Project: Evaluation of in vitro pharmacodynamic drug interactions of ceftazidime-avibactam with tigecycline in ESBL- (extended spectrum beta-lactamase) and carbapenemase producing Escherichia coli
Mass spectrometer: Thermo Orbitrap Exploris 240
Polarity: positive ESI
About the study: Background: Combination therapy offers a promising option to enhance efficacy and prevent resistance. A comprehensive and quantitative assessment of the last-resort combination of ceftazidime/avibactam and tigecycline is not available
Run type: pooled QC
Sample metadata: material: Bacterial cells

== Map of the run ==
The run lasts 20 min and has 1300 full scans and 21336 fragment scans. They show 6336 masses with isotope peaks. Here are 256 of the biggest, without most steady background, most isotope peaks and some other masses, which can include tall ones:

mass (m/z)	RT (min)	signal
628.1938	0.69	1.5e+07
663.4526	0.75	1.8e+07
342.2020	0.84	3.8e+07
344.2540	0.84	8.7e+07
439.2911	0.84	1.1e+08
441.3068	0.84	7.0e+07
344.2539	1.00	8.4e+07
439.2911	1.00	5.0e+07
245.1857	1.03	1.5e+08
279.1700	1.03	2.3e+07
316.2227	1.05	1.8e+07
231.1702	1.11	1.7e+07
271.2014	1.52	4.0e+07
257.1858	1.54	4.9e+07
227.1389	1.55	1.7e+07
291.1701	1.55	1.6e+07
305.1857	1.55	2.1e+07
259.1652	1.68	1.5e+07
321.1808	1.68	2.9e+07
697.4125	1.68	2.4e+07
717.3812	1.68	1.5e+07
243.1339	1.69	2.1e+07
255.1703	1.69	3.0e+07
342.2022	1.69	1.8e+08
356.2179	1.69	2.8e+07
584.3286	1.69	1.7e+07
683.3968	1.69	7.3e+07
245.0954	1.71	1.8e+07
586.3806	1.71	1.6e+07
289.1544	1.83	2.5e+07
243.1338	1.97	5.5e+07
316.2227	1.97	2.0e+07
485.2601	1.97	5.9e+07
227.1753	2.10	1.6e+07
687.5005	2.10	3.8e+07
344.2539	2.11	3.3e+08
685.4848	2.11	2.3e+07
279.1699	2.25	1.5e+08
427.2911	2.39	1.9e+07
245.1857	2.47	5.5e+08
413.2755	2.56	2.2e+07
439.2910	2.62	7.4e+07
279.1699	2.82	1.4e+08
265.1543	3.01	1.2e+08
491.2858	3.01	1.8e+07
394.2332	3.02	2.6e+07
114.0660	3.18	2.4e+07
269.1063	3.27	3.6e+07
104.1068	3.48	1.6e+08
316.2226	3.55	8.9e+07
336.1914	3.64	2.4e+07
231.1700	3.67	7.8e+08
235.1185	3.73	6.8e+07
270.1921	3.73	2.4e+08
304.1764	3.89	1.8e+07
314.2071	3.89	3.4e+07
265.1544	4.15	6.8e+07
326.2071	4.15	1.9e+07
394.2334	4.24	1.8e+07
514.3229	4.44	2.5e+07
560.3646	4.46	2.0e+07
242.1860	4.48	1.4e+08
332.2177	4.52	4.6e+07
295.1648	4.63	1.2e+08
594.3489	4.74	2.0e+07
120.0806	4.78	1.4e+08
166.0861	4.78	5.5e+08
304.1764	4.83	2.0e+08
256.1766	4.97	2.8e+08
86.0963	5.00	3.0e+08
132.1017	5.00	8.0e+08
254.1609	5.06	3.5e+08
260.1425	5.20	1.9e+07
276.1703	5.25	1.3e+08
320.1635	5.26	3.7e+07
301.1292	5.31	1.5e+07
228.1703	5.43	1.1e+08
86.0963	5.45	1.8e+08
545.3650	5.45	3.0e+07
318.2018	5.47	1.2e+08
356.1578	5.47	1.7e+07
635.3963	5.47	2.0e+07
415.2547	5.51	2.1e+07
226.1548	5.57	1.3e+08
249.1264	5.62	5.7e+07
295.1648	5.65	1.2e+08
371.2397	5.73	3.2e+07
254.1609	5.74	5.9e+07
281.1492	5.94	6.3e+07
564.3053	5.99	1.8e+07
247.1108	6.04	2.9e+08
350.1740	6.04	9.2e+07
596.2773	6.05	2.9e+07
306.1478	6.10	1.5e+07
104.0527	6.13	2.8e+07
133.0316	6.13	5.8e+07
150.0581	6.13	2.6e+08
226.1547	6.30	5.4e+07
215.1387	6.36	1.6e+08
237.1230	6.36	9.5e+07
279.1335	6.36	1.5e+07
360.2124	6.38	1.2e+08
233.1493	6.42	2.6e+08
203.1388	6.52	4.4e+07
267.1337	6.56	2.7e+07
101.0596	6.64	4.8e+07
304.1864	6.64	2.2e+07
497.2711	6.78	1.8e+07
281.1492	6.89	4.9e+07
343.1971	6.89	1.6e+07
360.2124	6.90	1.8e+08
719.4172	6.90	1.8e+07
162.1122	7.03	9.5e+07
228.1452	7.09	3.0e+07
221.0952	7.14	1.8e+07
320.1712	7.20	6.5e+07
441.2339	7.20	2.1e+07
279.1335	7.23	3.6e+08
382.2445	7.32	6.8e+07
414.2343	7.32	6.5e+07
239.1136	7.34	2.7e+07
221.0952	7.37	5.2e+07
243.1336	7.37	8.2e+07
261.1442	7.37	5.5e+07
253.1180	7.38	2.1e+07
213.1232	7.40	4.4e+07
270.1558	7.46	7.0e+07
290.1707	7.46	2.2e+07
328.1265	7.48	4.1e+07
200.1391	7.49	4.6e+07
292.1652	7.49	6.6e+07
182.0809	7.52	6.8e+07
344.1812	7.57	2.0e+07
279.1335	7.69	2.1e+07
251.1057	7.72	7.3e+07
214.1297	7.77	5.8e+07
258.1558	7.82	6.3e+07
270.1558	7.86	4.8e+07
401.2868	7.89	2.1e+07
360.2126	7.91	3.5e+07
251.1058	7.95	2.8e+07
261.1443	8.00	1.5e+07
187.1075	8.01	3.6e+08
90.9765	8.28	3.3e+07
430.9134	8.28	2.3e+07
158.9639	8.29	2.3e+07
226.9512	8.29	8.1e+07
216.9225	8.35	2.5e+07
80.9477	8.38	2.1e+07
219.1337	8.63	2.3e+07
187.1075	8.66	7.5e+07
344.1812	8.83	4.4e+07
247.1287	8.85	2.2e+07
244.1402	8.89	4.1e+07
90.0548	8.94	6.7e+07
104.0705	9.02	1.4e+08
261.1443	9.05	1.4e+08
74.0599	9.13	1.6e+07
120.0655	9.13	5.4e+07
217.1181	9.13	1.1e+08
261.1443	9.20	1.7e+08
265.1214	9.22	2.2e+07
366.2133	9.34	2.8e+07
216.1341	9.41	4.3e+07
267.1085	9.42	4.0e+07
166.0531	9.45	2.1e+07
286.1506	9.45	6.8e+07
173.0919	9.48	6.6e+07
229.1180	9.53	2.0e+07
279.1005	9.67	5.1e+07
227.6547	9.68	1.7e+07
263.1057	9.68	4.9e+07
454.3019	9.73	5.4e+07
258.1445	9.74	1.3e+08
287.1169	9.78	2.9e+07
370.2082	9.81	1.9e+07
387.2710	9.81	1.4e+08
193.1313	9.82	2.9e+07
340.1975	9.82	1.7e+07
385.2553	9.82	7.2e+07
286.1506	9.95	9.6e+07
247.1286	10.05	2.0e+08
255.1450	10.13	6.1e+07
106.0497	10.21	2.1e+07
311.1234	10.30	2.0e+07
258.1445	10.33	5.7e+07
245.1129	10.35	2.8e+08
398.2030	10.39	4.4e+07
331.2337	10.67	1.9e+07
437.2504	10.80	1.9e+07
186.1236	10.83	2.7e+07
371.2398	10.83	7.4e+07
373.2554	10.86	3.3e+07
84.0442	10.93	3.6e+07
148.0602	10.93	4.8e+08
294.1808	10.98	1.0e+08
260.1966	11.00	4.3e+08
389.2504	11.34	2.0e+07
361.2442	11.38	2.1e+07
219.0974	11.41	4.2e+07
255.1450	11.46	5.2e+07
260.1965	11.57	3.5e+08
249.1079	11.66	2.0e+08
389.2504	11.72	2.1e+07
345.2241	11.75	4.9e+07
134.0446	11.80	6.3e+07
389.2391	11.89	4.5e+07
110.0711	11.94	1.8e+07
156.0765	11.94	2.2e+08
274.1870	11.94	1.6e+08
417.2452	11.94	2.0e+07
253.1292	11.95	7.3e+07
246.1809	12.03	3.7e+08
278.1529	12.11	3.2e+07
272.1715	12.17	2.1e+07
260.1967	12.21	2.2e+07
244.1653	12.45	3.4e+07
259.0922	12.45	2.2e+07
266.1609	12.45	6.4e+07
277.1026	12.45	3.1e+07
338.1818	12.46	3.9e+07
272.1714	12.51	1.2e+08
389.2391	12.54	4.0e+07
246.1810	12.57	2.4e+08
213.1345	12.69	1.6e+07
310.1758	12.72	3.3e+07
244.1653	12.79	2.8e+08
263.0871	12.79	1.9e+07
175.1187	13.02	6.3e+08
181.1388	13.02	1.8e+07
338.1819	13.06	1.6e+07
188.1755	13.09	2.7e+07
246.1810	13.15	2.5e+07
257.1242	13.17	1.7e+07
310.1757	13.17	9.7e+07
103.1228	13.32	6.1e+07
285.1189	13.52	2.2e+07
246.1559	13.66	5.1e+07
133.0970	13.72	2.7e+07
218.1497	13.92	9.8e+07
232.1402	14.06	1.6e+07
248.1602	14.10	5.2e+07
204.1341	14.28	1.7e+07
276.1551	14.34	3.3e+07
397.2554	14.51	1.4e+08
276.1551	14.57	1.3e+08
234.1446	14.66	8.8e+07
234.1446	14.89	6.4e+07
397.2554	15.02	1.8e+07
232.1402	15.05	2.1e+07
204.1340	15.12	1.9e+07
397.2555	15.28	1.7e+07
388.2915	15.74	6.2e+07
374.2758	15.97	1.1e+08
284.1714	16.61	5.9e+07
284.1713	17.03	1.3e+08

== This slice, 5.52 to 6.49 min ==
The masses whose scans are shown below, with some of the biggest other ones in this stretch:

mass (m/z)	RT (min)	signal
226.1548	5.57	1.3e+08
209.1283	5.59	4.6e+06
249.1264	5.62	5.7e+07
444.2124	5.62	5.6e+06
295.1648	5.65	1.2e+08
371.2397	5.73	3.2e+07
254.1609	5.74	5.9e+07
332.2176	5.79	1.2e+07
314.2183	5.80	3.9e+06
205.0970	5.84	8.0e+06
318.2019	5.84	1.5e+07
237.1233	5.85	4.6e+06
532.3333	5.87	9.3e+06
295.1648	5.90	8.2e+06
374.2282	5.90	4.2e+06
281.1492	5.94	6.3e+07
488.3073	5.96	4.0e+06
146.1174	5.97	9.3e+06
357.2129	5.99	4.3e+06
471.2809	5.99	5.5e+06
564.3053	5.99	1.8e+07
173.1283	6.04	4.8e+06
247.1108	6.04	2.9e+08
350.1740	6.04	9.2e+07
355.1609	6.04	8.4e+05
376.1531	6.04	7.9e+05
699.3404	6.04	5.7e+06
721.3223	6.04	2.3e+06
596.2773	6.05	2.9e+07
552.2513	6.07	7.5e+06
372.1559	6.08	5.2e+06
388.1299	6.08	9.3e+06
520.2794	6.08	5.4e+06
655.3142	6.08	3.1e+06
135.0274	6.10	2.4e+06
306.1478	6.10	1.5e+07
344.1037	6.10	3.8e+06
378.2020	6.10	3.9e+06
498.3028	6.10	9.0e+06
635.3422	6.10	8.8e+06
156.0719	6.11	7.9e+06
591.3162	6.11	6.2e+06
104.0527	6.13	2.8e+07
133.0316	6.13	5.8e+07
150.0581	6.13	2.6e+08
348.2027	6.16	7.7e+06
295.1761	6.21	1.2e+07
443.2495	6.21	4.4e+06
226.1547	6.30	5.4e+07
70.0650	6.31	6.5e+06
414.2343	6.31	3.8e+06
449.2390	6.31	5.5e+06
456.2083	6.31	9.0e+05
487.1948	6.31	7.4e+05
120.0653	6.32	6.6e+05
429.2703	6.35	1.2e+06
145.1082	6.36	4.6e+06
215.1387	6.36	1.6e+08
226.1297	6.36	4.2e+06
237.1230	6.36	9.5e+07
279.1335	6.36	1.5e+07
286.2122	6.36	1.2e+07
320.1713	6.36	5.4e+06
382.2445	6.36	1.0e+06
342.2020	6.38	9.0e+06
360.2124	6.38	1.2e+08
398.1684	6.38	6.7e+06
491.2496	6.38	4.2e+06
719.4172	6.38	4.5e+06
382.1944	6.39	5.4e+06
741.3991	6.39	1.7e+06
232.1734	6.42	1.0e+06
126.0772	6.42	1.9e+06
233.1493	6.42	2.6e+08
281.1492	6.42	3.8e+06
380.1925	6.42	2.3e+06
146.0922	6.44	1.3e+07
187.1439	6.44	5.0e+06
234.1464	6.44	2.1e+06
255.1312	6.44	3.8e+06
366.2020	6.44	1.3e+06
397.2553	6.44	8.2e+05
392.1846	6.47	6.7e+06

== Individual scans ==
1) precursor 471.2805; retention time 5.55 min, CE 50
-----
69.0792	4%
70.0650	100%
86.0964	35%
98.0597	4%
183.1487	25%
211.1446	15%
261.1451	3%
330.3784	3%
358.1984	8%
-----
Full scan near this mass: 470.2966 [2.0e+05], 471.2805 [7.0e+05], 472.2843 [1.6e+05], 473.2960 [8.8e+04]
Level 3: related to the [M+H]+ ion of diprotin A, CCC(C)C(N)C(=O)N1CCCC1C(=O)NC(C(=O)O)C(C)CC, with +C5H7NO3 (+129.0426 Da). Formula C22H38N4O7, [M+H]+. The scaffold is a hypothesis.
Peak formulas, by exact mass: 261.1451 = C11H21N2O5+; 211.1446 = C11H19N2O2+; 183.1487 = C10H19N2O+; 98.0597 = C5H8NO+; 86.0964 = C5H12N+; 70.0650 = C4H8N+

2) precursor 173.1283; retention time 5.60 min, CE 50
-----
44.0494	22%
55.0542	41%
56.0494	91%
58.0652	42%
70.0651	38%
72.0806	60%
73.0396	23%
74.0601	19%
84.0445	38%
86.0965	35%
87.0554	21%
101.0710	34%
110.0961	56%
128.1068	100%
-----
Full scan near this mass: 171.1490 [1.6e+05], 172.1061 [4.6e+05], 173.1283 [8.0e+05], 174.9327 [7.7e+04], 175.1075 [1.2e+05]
Ion C8H17N2O2+, likely [M+H]+ of C8H16N2O2; structure open.
Peak formulas, by exact mass: 128.1068 = C7H14NO+; 110.0961 = C7H12N+; 101.0710 = C4H9N2O+; 87.0554 = C3H7N2O+; 86.0965 = C5H12N+; 84.0445 = C4H6NO+; 74.0601 = C3H8NO+; 73.0396 = C2H5N2O+; 72.0806 = C4H10N+; 70.0651 = C4H8N+; 58.0652 = C3H8N+; 56.0494 = C3H6N+; 55.0542 = C4H7+; 44.0494 = C2H6N+

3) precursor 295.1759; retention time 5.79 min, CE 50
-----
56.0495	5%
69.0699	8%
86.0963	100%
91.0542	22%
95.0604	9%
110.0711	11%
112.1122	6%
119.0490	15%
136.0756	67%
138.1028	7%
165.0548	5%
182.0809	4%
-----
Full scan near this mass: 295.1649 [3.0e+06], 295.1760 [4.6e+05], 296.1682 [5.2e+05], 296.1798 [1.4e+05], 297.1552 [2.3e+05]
Ion C14H23N4O3+, likely [M+H]+ of C14H22N4O3; structure open. Likely class: Carboxylic acids and derivatives. A better scan would help confirm this. The spectrum may be mixed.
Peak formulas, by exact mass: 165.0548 = C9H9O3+; 138.1028 = C7H12N3+; 136.0756 = C8H10NO+; 119.0490 = C8H7O+; 112.1122 = C7H14N+; 110.0711 = C5H8N3+; 95.0604 = C5H7N2+; 91.0542 = C7H7+; 86.0963 = C5H12N+; 69.0699 = C5H9+; 56.0495 = C3H6N+

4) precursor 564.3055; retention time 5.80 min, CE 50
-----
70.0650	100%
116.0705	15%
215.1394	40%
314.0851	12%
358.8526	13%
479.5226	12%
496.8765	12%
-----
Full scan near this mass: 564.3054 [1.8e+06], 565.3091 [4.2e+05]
Fragments with one fitting formula: 116.0705 C5H10NO2+, 70.0650 C4H8N+. Possible markers: 70.0650 (proline immonium).

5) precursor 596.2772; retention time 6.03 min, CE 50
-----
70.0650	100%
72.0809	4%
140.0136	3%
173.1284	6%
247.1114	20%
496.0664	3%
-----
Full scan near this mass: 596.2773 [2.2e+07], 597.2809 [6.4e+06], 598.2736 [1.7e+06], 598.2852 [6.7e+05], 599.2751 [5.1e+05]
Fragments with one fitting formula: 173.1284 C8H17N2O2+, 70.0650 C4H8N+. Possible markers: 70.0650 (proline immonium).

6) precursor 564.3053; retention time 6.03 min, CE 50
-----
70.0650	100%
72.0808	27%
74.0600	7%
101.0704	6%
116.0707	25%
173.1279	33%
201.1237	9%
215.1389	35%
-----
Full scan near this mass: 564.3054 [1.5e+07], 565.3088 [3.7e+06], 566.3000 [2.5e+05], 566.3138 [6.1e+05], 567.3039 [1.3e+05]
Ranked ion formulas (unconfirmed): C32H42N3O6+ 0.11. Fragments with one fitting formula: 173.1279 C8H17N2O2+, 116.0707 C5H10NO2+, 101.0704 C4H9N2O+, 74.0600 C3H8NO+, 72.0808 C4H10N+, 70.0650 C4H8N+. Possible markers: 70.0650 (proline immonium).

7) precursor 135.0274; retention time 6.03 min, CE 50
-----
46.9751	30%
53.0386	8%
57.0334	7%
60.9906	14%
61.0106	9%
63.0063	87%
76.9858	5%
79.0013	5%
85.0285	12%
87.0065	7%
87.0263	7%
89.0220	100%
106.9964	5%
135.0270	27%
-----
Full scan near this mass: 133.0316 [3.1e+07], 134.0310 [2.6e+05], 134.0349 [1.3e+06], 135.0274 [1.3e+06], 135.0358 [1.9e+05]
Mass differences fit CH2O2 to 89.0220. Fragments with one fitting formula: 85.0285 C4H5O2+, 57.0334 C3H5O+.

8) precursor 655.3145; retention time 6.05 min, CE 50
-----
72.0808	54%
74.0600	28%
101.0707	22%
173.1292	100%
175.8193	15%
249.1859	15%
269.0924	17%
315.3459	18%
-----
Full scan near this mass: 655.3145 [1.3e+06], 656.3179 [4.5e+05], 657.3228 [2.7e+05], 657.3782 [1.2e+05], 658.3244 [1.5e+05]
Fragments with one fitting formula: 101.0707 C4H9N2O+, 74.0600 C3H8NO+, 72.0808 C4H10N+.

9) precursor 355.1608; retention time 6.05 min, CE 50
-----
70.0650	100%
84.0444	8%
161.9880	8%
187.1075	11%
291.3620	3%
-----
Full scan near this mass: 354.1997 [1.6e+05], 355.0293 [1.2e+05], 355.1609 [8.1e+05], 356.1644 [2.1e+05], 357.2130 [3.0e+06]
Ion C15H23N4O6+, likely [M+H]+ of C15H22N4O6; structure open.
Peak formulas, by exact mass: 187.1075 = C8H15N2O3+; 84.0444 = C4H6NO+; 70.0650 = C4H8N+
Ranked candidates for C15H22N4O6 [M+H]+: CC(NC(=O)C1CCCN1C(=O)CNC(=O)C1CCC(=O)N1)C(=O)O (in silico) 0.14; Pglu-glu-pro-amide, NC(=O)C1CCCN1C(=O)C(CCC(=O)O)NC(=O)C1CCC(=O)N1 0.04; other 0.82

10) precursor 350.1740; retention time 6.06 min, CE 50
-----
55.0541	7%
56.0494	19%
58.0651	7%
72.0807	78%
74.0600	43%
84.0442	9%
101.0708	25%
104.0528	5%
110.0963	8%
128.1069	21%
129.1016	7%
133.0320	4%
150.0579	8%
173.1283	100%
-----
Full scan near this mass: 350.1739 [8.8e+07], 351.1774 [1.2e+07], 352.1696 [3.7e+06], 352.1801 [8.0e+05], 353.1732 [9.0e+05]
Tentatively Thr-Val-Met, CSCCC(NC(=O)C(NC(=O)C(N)C(C)O)C(C)C)C(=O)O or a related isomer (C14H27N3O5S, [M+H]+). Likely class: Carboxylic acids and derivatives.
Peak formulas, by exact mass: 173.1283 = C8H17N2O2+; 150.0579 = C5H12NO2S+; 129.1016 = C6H13N2O+; 128.1069 = C7H14NO+; 110.0963 = C7H12N+; 104.0528 = C4H10NS+; 101.0708 = C4H9N2O+; 84.0442 = C4H6NO+; 74.0600 = C3H8NO+; 72.0807 = C4H10N+; 58.0651 = C3H8N+; 56.0494 = C3H6N+; 55.0541 = C4H7+

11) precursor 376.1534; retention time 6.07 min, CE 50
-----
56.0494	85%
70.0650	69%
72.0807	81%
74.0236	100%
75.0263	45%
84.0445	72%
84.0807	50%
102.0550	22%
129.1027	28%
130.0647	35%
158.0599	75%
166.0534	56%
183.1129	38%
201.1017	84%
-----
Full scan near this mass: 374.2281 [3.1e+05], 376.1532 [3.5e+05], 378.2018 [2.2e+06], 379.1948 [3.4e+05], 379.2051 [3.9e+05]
Best ion formula, uncertain: C15H26N3O6S+.
Peak formulas, by exact mass: 201.1017 = C12H13N2O+; 183.1129 = C9H15N2O2+; 166.0534 = C5H12NO3S+; 158.0599 = C10H8NO+; 130.0647 = C9H8N+; 129.1027 = C6H13N2O+; 102.0550 = C4H8NO2+; 84.0807 = C5H10N+; 84.0445 = C4H6NO+; 74.0236 = C2H4NO2+; 72.0807 = C4H10N+; 70.0650 = C4H8N+; 56.0494 = C3H6N+
Ranked candidates: CC(C)C(NC(=O)C(N)CCC(=O)O)C(=O)NC(CCS(C)=O)C(=O)O as [M+H-H2O]+ (in silico) 0.09; CC(C)C(NC(=O)C1CCC(=O)N1)C(=O)NC(CCS(C)=O)C(=O)O as [M+H]+ (in silico) 0.07; other 0.84

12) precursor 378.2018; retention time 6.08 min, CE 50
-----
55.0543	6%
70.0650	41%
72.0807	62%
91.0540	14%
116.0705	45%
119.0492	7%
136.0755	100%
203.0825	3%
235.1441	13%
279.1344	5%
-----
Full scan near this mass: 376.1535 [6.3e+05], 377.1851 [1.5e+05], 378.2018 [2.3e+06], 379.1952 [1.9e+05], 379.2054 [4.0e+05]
Tentatively Val-Tyr-Pro, CC(C)C(N)C(=O)NC(Cc1ccc(O)cc1)C(=O)N1CCCC1C(=O)O or a related isomer (C19H27N3O5, [M+H]+). Likely class: Carboxylic acids and derivatives.
Peak formulas, by exact mass: 279.1344 = C14H19N2O4+; 235.1441 = C13H19N2O2+; 136.0755 = C8H10NO+; 119.0492 = C8H7O+; 116.0705 = C5H10NO2+; 91.0540 = C7H7+; 72.0807 = C4H10N+; 70.0650 = C4H8N+; 55.0543 = C4H7+

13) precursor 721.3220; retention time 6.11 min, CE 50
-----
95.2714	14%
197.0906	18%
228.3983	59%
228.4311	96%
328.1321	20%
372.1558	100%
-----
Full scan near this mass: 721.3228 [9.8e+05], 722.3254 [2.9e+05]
Comes out with scan 10, and the two masses fit one molecule, C14H27N3O5S, as [M+H]+ there and [2M+Na]+ here. So this ion is probably C28H54N6NaO10S2+.

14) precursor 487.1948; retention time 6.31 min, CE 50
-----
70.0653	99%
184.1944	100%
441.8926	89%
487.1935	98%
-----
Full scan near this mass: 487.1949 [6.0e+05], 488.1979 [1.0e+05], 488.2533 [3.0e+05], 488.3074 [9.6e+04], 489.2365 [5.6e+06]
Composition C22H32KN4O6+; not identified further. Another ion of the same compound would help confirm this.

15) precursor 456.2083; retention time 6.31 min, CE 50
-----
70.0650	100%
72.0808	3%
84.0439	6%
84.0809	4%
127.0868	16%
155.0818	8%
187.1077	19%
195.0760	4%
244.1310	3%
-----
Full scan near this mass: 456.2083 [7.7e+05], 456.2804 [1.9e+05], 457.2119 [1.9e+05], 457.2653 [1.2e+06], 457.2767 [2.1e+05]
Best ion formula, uncertain: C19H30N5O8+.
Peak formulas, by exact mass: 187.1077 = C8H15N2O3+; 155.0818 = C7H11N2O2+; 127.0868 = C6H11N2O+; 84.0809 = C5H10N+; 84.0439 = C4H6NO+; 70.0650 = C4H8N+

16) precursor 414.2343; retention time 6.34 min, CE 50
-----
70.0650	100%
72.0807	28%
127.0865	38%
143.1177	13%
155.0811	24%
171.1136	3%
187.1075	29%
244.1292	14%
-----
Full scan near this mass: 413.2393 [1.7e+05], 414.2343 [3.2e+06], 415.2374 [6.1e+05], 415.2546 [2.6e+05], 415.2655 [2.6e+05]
Tentatively CC(N)C(=O)NC(C(=O)NCC(=O)N1CCCC1C(=O)NC(C)C(=O)O)C(C)C or a related isomer (C18H31N5O6, [M+H]+). Likely class: Polypeptides.
Peak formulas, by exact mass: 244.1292 = C10H18N3O4+; 187.1075 = C8H15N2O3+; 155.0811 = C7H11N2O2+; 143.1177 = C7H15N2O+; 127.0865 = C6H11N2O+; 72.0807 = C4H10N+; 70.0650 = C4H8N+
Ranked candidates for C18H31N5O6 [M+H]+: CC(N)C(=O)NC(C(=O)NCC(=O)N1CCCC1C(=O)NC(C)C(=O)O)C(C)C 0.39; CC(NC(=O)C1CCCN1C(=O)CNC(=O)C(C)NC(=O)C(N)C(C)C)C(=O)O (in silico) 0.03; other 0.58

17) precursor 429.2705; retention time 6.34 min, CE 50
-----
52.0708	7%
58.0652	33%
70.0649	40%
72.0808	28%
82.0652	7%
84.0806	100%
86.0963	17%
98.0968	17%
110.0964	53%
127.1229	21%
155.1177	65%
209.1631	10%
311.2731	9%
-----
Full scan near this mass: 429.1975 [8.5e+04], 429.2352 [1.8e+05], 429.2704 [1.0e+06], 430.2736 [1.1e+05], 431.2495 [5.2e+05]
Tentatively Valylproline, CC(C)C(N)C(=O)N1CCCC1C(=O)O or a related isomer (C10H18N2O3, [2M+H]+). Likely class: Carboxylic acids and derivatives. Another ion of the same compound would help confirm this.
Peak formulas, by exact mass: 155.1177 = C8H15N2O+; 127.1229 = C7H15N2+; 110.0964 = C7H12N+; 98.0968 = C6H12N+; 86.0963 = C5H12N+; 84.0806 = C5H10N+; 82.0652 = C5H8N+; 72.0808 = C4H10N+; 70.0649 = C4H8N+; 58.0652 = C3H8N+

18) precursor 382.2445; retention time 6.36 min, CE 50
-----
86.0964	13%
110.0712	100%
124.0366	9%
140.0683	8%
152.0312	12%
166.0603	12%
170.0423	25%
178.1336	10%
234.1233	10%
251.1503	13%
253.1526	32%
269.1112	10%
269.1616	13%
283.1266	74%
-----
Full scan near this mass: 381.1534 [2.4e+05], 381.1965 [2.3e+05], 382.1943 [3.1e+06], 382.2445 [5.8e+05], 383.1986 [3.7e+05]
Tentatively CCC(C)C(N)C(=O)NC(Cc1cnc[nH]1)C(=O)NC(CC(C)C)C(=O)O or a related isomer (C18H31N5O4, [M+H]+). Likely class: Polypeptides. The spectrum may be mixed.
Peak formulas, by exact mass: 283.1266 = C11H17N5O4+•; 269.1616 = C14H23NO4+•; 269.1112 = C10H15N5O4+•; 253.1526 = C11H19N5O2+•; 251.1503 = C12H19N4O2+; 234.1233 = C12H16N3O2+; 178.1336 = C10H16N3+; 170.0423 = C5H6N4O3+•; 166.0603 = C7H8N3O2+; 110.0712 = C5H8N3+; 86.0964 = C5H12N+

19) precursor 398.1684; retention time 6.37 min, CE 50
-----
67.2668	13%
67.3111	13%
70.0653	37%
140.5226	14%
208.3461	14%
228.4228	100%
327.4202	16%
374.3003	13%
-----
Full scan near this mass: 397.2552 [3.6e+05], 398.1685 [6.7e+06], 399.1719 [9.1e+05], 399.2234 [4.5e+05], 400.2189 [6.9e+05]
Composition C16H29KN3O6+; not identified further. Another ion of the same compound would help confirm this. Some main peaks are unassigned, so the spectrum may be mixed.

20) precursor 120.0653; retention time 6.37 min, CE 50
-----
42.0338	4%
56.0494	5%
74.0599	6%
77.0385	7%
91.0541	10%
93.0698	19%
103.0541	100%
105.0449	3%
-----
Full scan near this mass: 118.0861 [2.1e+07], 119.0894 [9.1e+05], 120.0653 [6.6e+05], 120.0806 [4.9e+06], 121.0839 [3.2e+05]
Composition C4H10NO3+; not identified further. The spectrum may be mixed.

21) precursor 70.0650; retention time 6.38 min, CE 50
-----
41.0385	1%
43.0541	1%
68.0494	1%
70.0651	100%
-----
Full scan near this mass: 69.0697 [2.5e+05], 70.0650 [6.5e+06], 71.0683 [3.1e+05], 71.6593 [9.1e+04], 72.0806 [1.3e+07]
Composition C4H8N+; not identified further.
Peak formulas, by exact mass: 70.0651 = C4H8N+ (precursor); 43.0541 = C3H7+; 41.0385 = C3H5+

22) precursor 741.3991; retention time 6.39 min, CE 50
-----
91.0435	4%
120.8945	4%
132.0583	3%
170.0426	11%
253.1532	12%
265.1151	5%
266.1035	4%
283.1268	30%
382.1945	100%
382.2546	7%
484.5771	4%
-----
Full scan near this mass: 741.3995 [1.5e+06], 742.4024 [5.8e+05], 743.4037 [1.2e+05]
Comes out with scan 19, and together they fit one molecule, C16H29N3O6, as [M+K]+ there and [2M+Na]+ here. That would make the ion C32H58N6NaO12+.
Peak formulas, by exact mass: 382.2546 = C16H36N3O7+; 382.1945 = C16H29N3NaO6+; 266.1035 = C14H12N5O+; 265.1151 = C11H18N2NaO4+; 253.1532 = C11H19N5O2+•

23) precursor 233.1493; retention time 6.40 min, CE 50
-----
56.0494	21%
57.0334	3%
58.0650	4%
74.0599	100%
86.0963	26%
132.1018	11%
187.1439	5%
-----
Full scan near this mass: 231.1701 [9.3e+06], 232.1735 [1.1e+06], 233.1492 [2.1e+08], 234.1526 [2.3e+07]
Ion C10H21N2O4+, likely [M+H]+ of C10H20N2O4; structure open. Likely class: Carboxylic acids and derivatives.
Peak formulas, by exact mass: 187.1439 = C9H19N2O2+; 132.1018 = C6H14NO2+; 86.0963 = C5H12N+; 74.0599 = C3H8NO+; 58.0650 = C3H8N+; 56.0494 = C3H6N+

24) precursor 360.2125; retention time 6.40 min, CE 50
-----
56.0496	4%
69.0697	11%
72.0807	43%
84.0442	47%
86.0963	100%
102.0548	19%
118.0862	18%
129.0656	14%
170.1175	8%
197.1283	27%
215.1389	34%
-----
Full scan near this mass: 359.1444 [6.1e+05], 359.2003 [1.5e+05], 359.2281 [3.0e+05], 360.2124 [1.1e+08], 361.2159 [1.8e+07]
Elutes with scan 19, and together they fit one molecule, C16H29N3O6, as [M+K]+ there and [M+H]+ here. Tentatively Glu-Ile-Val, CCC(C)C(NC(=O)C(N)CCC(=O)O)C(=O)NC(C(=O)O)C(C)C or a related isomer (C16H29N3O6, [M+H]+). Likely class: Polypeptides.
Peak formulas, by exact mass: 215.1389 = C10H19N2O3+; 197.1283 = C10H17N2O2+; 170.1175 = C9H16NO2+; 129.0656 = C5H9N2O2+; 118.0862 = C5H12NO2+; 102.0548 = C4H8NO2+; 86.0963 = C5H12N+; 84.0442 = C4H6NO+; 72.0807 = C4H10N+; 69.0697 = C5H9+
Ranked candidates for C16H29N3O6 [M+H]+: Glu-Ile-Val, CCC(C)C(NC(=O)C(N)CCC(=O)O)C(=O)NC(C(=O)O)C(C)C 0.34; Glu-Leu-Val, CC(C)CC(NC(=O)C(N)CCC(=O)O)C(=O)NC(C(=O)O)C(C)C 0.09; other 0.57

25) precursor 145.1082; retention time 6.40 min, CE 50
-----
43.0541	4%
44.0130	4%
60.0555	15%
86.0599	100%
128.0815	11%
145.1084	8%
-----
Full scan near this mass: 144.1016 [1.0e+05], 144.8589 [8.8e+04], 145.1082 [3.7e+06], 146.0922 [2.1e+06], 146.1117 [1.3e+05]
[M+H]+ of C5H12N4O, probably 4-guanidinobutanamide, NC(=O)CCCN=C(N)N.
Peak formulas, by exact mass: 145.1084 = C5H13N4O+ (precursor); 128.0815 = C5H10N3O+; 86.0599 = C4H8NO+ (piece *CCCC(N)=O); 44.0130 = CH2NO+
Ranked candidates for C5H12N4O [M+H]+: 4-guanidinobutanamide, NC(=O)CCCN=C(N)N 0.82; other 0.18

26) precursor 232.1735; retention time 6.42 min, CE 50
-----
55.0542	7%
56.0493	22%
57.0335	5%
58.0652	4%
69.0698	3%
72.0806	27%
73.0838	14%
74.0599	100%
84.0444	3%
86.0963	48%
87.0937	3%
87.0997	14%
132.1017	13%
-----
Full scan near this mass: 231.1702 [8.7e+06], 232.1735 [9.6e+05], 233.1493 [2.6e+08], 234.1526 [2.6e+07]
Tentatively H-Ile-Val-OH, CCC(C)C(N)C(=O)NC(C(=O)O)C(C)C or a related isomer (C11H22N2O3, [M+H]+). Likely class: Carboxylic acids and derivatives. What was isolated is the M+1 isotope of that ion.

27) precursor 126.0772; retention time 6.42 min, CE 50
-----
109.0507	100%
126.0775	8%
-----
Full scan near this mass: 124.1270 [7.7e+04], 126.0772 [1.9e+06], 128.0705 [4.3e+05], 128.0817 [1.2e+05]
Ion C4H8N5+, likely [M+H]+ of C4H7N5; structure open. Likely class: Azoles.
Peak formulas, by exact mass: 126.0775 = C4H8N5+ (precursor); 109.0507 = C4H5N4+
Ranked candidates for C4H7N5 [M+H]+: 4-amino-1H-imidazole-5-carboximidamide, N=C(N)c1[nH]cnc1N 0.45; other 0.55

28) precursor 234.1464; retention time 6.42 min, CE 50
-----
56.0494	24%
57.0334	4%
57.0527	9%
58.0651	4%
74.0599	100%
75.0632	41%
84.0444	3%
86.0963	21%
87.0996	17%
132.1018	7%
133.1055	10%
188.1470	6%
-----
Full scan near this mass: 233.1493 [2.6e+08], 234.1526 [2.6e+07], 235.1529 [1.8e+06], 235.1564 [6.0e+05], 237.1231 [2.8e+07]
Fragments with one fitting formula: 132.1018 C6H14NO2+, 86.0963 C5H12N+, 74.0599 C3H8NO+, 56.0494 C3H6N+. Possible markers: 86.0963 (leucine or isoleucine immonium). The spectrum may be mixed.

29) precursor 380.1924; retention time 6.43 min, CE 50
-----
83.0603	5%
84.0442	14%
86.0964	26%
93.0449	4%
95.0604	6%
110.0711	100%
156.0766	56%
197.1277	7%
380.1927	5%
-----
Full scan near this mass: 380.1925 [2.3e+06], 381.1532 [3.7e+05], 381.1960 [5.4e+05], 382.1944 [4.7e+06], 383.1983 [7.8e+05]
Best ion formula, uncertain: C17H26N5O5+.
Peak formulas, by exact mass: 380.1927 = C17H26N5O5+ (precursor); 197.1277 = C10H17N2O2+; 156.0766 = C6H10N3O2+; 110.0711 = C5H8N3+; 95.0604 = C5H7N2+; 93.0449 = C5H5N2+; 86.0964 = C5H12N+; 84.0442 = C4H6NO+; 83.0603 = C4H7N2+

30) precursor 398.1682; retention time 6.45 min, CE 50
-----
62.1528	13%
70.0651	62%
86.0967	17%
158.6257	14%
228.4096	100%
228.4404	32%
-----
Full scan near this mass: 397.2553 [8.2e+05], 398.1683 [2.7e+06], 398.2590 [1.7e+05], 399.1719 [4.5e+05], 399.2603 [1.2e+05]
Appears at about the same time as scan 24, and the two masses fit one molecule, C16H29N3O6, as [M+H]+ there and [M+K]+ here. So this ion is probably C16H29KN3O6+.

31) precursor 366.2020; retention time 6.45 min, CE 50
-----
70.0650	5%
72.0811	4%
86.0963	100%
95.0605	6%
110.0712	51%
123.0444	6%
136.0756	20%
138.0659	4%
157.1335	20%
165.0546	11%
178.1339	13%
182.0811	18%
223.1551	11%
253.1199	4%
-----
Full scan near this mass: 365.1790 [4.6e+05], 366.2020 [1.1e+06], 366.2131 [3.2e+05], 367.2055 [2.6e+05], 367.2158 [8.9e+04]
Ion C18H28N3O5+, likely [M+H]+ of C18H27N3O5; structure open. Likely class: Polypeptides.
Peak formulas, by exact mass: 182.0811 = C9H12NO3+; 178.1339 = C10H16N3+; 165.0546 = C9H9O3+; 157.1335 = C8H17N2O+; 138.0659 = C6H8N3O+; 136.0756 = C8H10NO+; 123.0444 = C7H7O2+; 110.0712 = C5H8N3+; 95.0605 = C5H7N2+; 86.0963 = C5H12N+; 70.0650 = C4H8N+
Ranked candidates for C18H27N3O5 [M+H]+: Leu-Ala-Tyr, CC(C)CC(N)C(=O)NC(C)C(=O)NC(Cc1ccc(O)cc1)C(=O)O 0.16; Ile-Ala-Tyr, CCC(C)C(N)C(=O)NC(C)C(=O)NC(Cc1ccc(O)cc1)C(=O)O 0.10; other 0.74

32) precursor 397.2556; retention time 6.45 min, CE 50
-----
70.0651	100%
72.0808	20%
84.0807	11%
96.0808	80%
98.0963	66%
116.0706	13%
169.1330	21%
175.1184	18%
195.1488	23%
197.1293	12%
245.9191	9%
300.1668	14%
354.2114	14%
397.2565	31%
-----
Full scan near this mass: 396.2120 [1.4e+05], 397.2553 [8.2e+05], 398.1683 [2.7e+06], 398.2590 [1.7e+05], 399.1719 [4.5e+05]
Best ion formula, uncertain: C18H33N6O4+.
Peak formulas, by exact mass: 397.2565 = C18H33N6O4+ (precursor); 300.1668 = C12H22N5O4+; 195.1488 = C11H19N2O+; 175.1184 = C6H15N4O2+; 169.1330 = C9H17N2O+; 116.0706 = C5H10NO2+; 98.0963 = C6H12N+; 96.0808 = C6H10N+; 84.0807 = C5H10N+; 72.0808 = C4H10N+; 70.0651 = C4H8N+

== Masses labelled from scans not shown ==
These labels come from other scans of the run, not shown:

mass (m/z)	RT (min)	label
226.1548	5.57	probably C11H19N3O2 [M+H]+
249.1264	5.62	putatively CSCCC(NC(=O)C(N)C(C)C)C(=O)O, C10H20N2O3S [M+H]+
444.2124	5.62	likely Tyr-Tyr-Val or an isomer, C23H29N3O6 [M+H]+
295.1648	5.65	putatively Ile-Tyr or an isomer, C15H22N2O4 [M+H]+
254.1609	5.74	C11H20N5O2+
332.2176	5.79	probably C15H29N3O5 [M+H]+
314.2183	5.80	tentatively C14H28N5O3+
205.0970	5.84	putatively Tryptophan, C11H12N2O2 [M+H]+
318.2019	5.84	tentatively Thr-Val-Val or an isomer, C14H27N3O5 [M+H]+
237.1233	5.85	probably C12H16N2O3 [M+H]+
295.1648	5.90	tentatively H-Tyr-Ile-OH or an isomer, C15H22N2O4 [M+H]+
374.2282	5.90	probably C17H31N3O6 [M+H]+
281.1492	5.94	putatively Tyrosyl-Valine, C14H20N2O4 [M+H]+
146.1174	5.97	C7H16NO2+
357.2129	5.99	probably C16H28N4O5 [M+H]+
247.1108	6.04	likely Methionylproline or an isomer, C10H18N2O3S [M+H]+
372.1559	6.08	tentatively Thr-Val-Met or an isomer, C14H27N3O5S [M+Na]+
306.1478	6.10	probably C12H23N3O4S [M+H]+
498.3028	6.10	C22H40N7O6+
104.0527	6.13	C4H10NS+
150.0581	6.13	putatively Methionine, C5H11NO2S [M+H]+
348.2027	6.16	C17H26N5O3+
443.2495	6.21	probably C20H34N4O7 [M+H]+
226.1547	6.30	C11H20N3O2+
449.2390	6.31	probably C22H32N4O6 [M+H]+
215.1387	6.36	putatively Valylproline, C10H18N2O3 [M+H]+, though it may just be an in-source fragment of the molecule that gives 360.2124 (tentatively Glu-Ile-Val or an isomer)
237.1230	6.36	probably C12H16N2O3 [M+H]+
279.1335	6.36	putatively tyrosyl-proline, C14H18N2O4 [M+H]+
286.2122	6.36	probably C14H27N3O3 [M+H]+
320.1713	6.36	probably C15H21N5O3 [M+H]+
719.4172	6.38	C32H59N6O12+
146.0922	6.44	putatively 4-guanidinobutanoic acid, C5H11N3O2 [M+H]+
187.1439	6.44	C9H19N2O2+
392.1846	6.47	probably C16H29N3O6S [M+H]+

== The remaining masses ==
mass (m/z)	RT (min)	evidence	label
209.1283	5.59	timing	probably [M+H-NH3]+ of the molecule that gives 226.1548 (C11H19N3O2)
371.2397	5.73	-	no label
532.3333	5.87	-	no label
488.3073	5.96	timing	probably [M+NH4]+ of the molecule that gives 471.2809 (C22H38N4O7)
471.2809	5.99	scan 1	probably C22H38N4O7 [M+H]+
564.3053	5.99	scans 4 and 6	no label
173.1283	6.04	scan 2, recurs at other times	probably C8H16N2O2 [M+H]+ (perhaps background, or a peak's tail)
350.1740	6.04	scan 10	tentatively Thr-Val-Met or an isomer, C14H27N3O5S [M+H]+
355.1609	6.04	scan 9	probably C15H22N4O6 [M+H]+
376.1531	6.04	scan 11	tentatively C15H26N3O6S+
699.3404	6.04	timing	probably [2M+H]+ of the molecule that gives 350.1740 (tentatively Thr-Val-Met or an isomer)
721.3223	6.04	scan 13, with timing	probably [2M+Na]+ of the molecule that gives 350.1740 (tentatively Thr-Val-Met or an isomer)
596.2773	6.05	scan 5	no label
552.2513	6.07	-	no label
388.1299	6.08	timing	probably [M+K]+ of the molecule that gives 372.1559 (tentatively Thr-Val-Met or an isomer)
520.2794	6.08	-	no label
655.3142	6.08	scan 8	no label
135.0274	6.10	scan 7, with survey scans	probably an isotope peak of 133.0316
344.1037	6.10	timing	probably [M+K]+ of the molecule that gives 306.1478 (C12H23N3O4S)
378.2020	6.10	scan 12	tentatively Val-Tyr-Pro or an isomer, C19H27N3O5 [M+H]+
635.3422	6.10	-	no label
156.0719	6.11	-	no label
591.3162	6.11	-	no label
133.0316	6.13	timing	probably [M+H-NH3]+ of the molecule that gives 150.0581 (putatively Methionine)
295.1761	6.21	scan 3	probably C14H22N4O3 [M+H]+ (the spectrum may be mixed)
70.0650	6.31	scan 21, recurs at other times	C4H8N+ (perhaps background, or a peak's tail)
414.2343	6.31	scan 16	tentatively CC(N)C(=O)NC(C(=O)NCC(=O)N1CCCC1C(=O)NC(C)C(=O)O)C(C)C or an isomer, C18H31N5O6 [M+H]+
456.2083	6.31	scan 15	tentatively C19H30N5O8+
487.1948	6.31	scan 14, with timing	probably [M+K]+ of the molecule that gives 449.2390 (C22H32N4O6)
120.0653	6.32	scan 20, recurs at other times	probably C4H10NO3+ (the spectrum may be mixed) (perhaps background, or a peak's tail)
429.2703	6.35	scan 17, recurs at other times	tentatively Valylproline or an isomer, C10H18N2O3 [2M+H]+ (perhaps background, or a peak's tail)
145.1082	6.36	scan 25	likely 4-guanidinobutanamide, C5H12N4O [M+H]+
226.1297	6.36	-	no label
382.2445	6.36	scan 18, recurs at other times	tentatively CCC(C)C(N)C(=O)NC(Cc1cnc[nH]1)C(=O)NC(CC(C)C)C(=O)O or an isomer, C18H31N5O4 [M+H]+ (the spectrum may be mixed) (perhaps background, or a peak's tail)
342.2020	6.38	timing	probably [M+H-H2O]+ of the molecule that gives 360.2124 (tentatively Glu-Ile-Val or an isomer)
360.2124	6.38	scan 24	tentatively Glu-Ile-Val or an isomer, C16H29N3O6 [M+H]+
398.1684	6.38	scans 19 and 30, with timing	probably [M+K]+ of the molecule that gives 360.2124 (tentatively Glu-Ile-Val or an isomer)
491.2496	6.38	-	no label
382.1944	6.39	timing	probably [M+Na]+ of the molecule that gives 360.2124 (tentatively Glu-Ile-Val or an isomer)
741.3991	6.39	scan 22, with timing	probably [2M+Na]+ of the molecule that gives 360.2124 (tentatively Glu-Ile-Val or an isomer)
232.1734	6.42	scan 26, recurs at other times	perhaps an isotope peak of C11H23N2O3+ (perhaps background, or a peak's tail)
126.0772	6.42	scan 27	probably C4H7N5 [M+H]+
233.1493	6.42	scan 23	probably C10H20N2O4 [M+H]+
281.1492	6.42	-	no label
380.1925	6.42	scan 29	tentatively C17H26N5O5+
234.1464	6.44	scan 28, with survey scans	probably an isotope peak of 233.1493
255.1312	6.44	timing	probably [M+Na]+ of the molecule that gives 233.1493 (C10H20N2O4)
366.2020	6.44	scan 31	probably C18H27N3O5 [M+H]+
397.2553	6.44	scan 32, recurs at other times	tentatively C18H33N6O4+ (perhaps background, or a peak's tail)

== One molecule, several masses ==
- At 5.57 min, 2 masses probably come from one molecule, C11H19N3O2: 226.1548 [M+H]+ and 209.1283 [M+H-NH3]+.
- At 5.99 min, 2 masses probably come from one molecule, C22H38N4O7: 471.2809 [M+H]+ and 488.3073 [M+NH4]+.
- At 6.04 min, 3 masses probably come from one molecule, tentatively Thr-Val-Met or an isomer (C14H27N3O5S): 350.1740 [M+H]+, 699.3404 [2M+H]+ and 721.3223 [2M+Na]+.
- At 6.08 min, 2 masses probably come from one molecule, tentatively Thr-Val-Met or an isomer (C14H27N3O5S): 372.1559 [M+Na]+ and 388.1299 [M+K]+.
- At 6.10 min, 2 masses probably come from one molecule, C12H23N3O4S: 306.1478 [M+H]+ and 344.1037 [M+K]+.
- At 6.13 min, 2 masses probably come from one molecule, putatively Methionine (C5H11NO2S): 150.0581 [M+H]+ and 133.0316 [M+H-NH3]+.
- At 6.31 min, 2 masses probably come from one molecule, C22H32N4O6: 449.2390 [M+H]+ and 487.1948 [M+K]+.
- At 6.38 min, 5 masses probably come from one molecule, tentatively Glu-Ile-Val or an isomer (C16H29N3O6): 360.2124 [M+H]+, 382.1944 [M+Na]+, 398.1684 [M+K]+, 342.2020 [M+H-H2O]+ and 741.3991 [2M+Na]+.
- At 6.42 min, 2 masses probably come from one molecule, C10H20N2O4: 233.1493 [M+H]+ and 255.1312 [M+Na]+.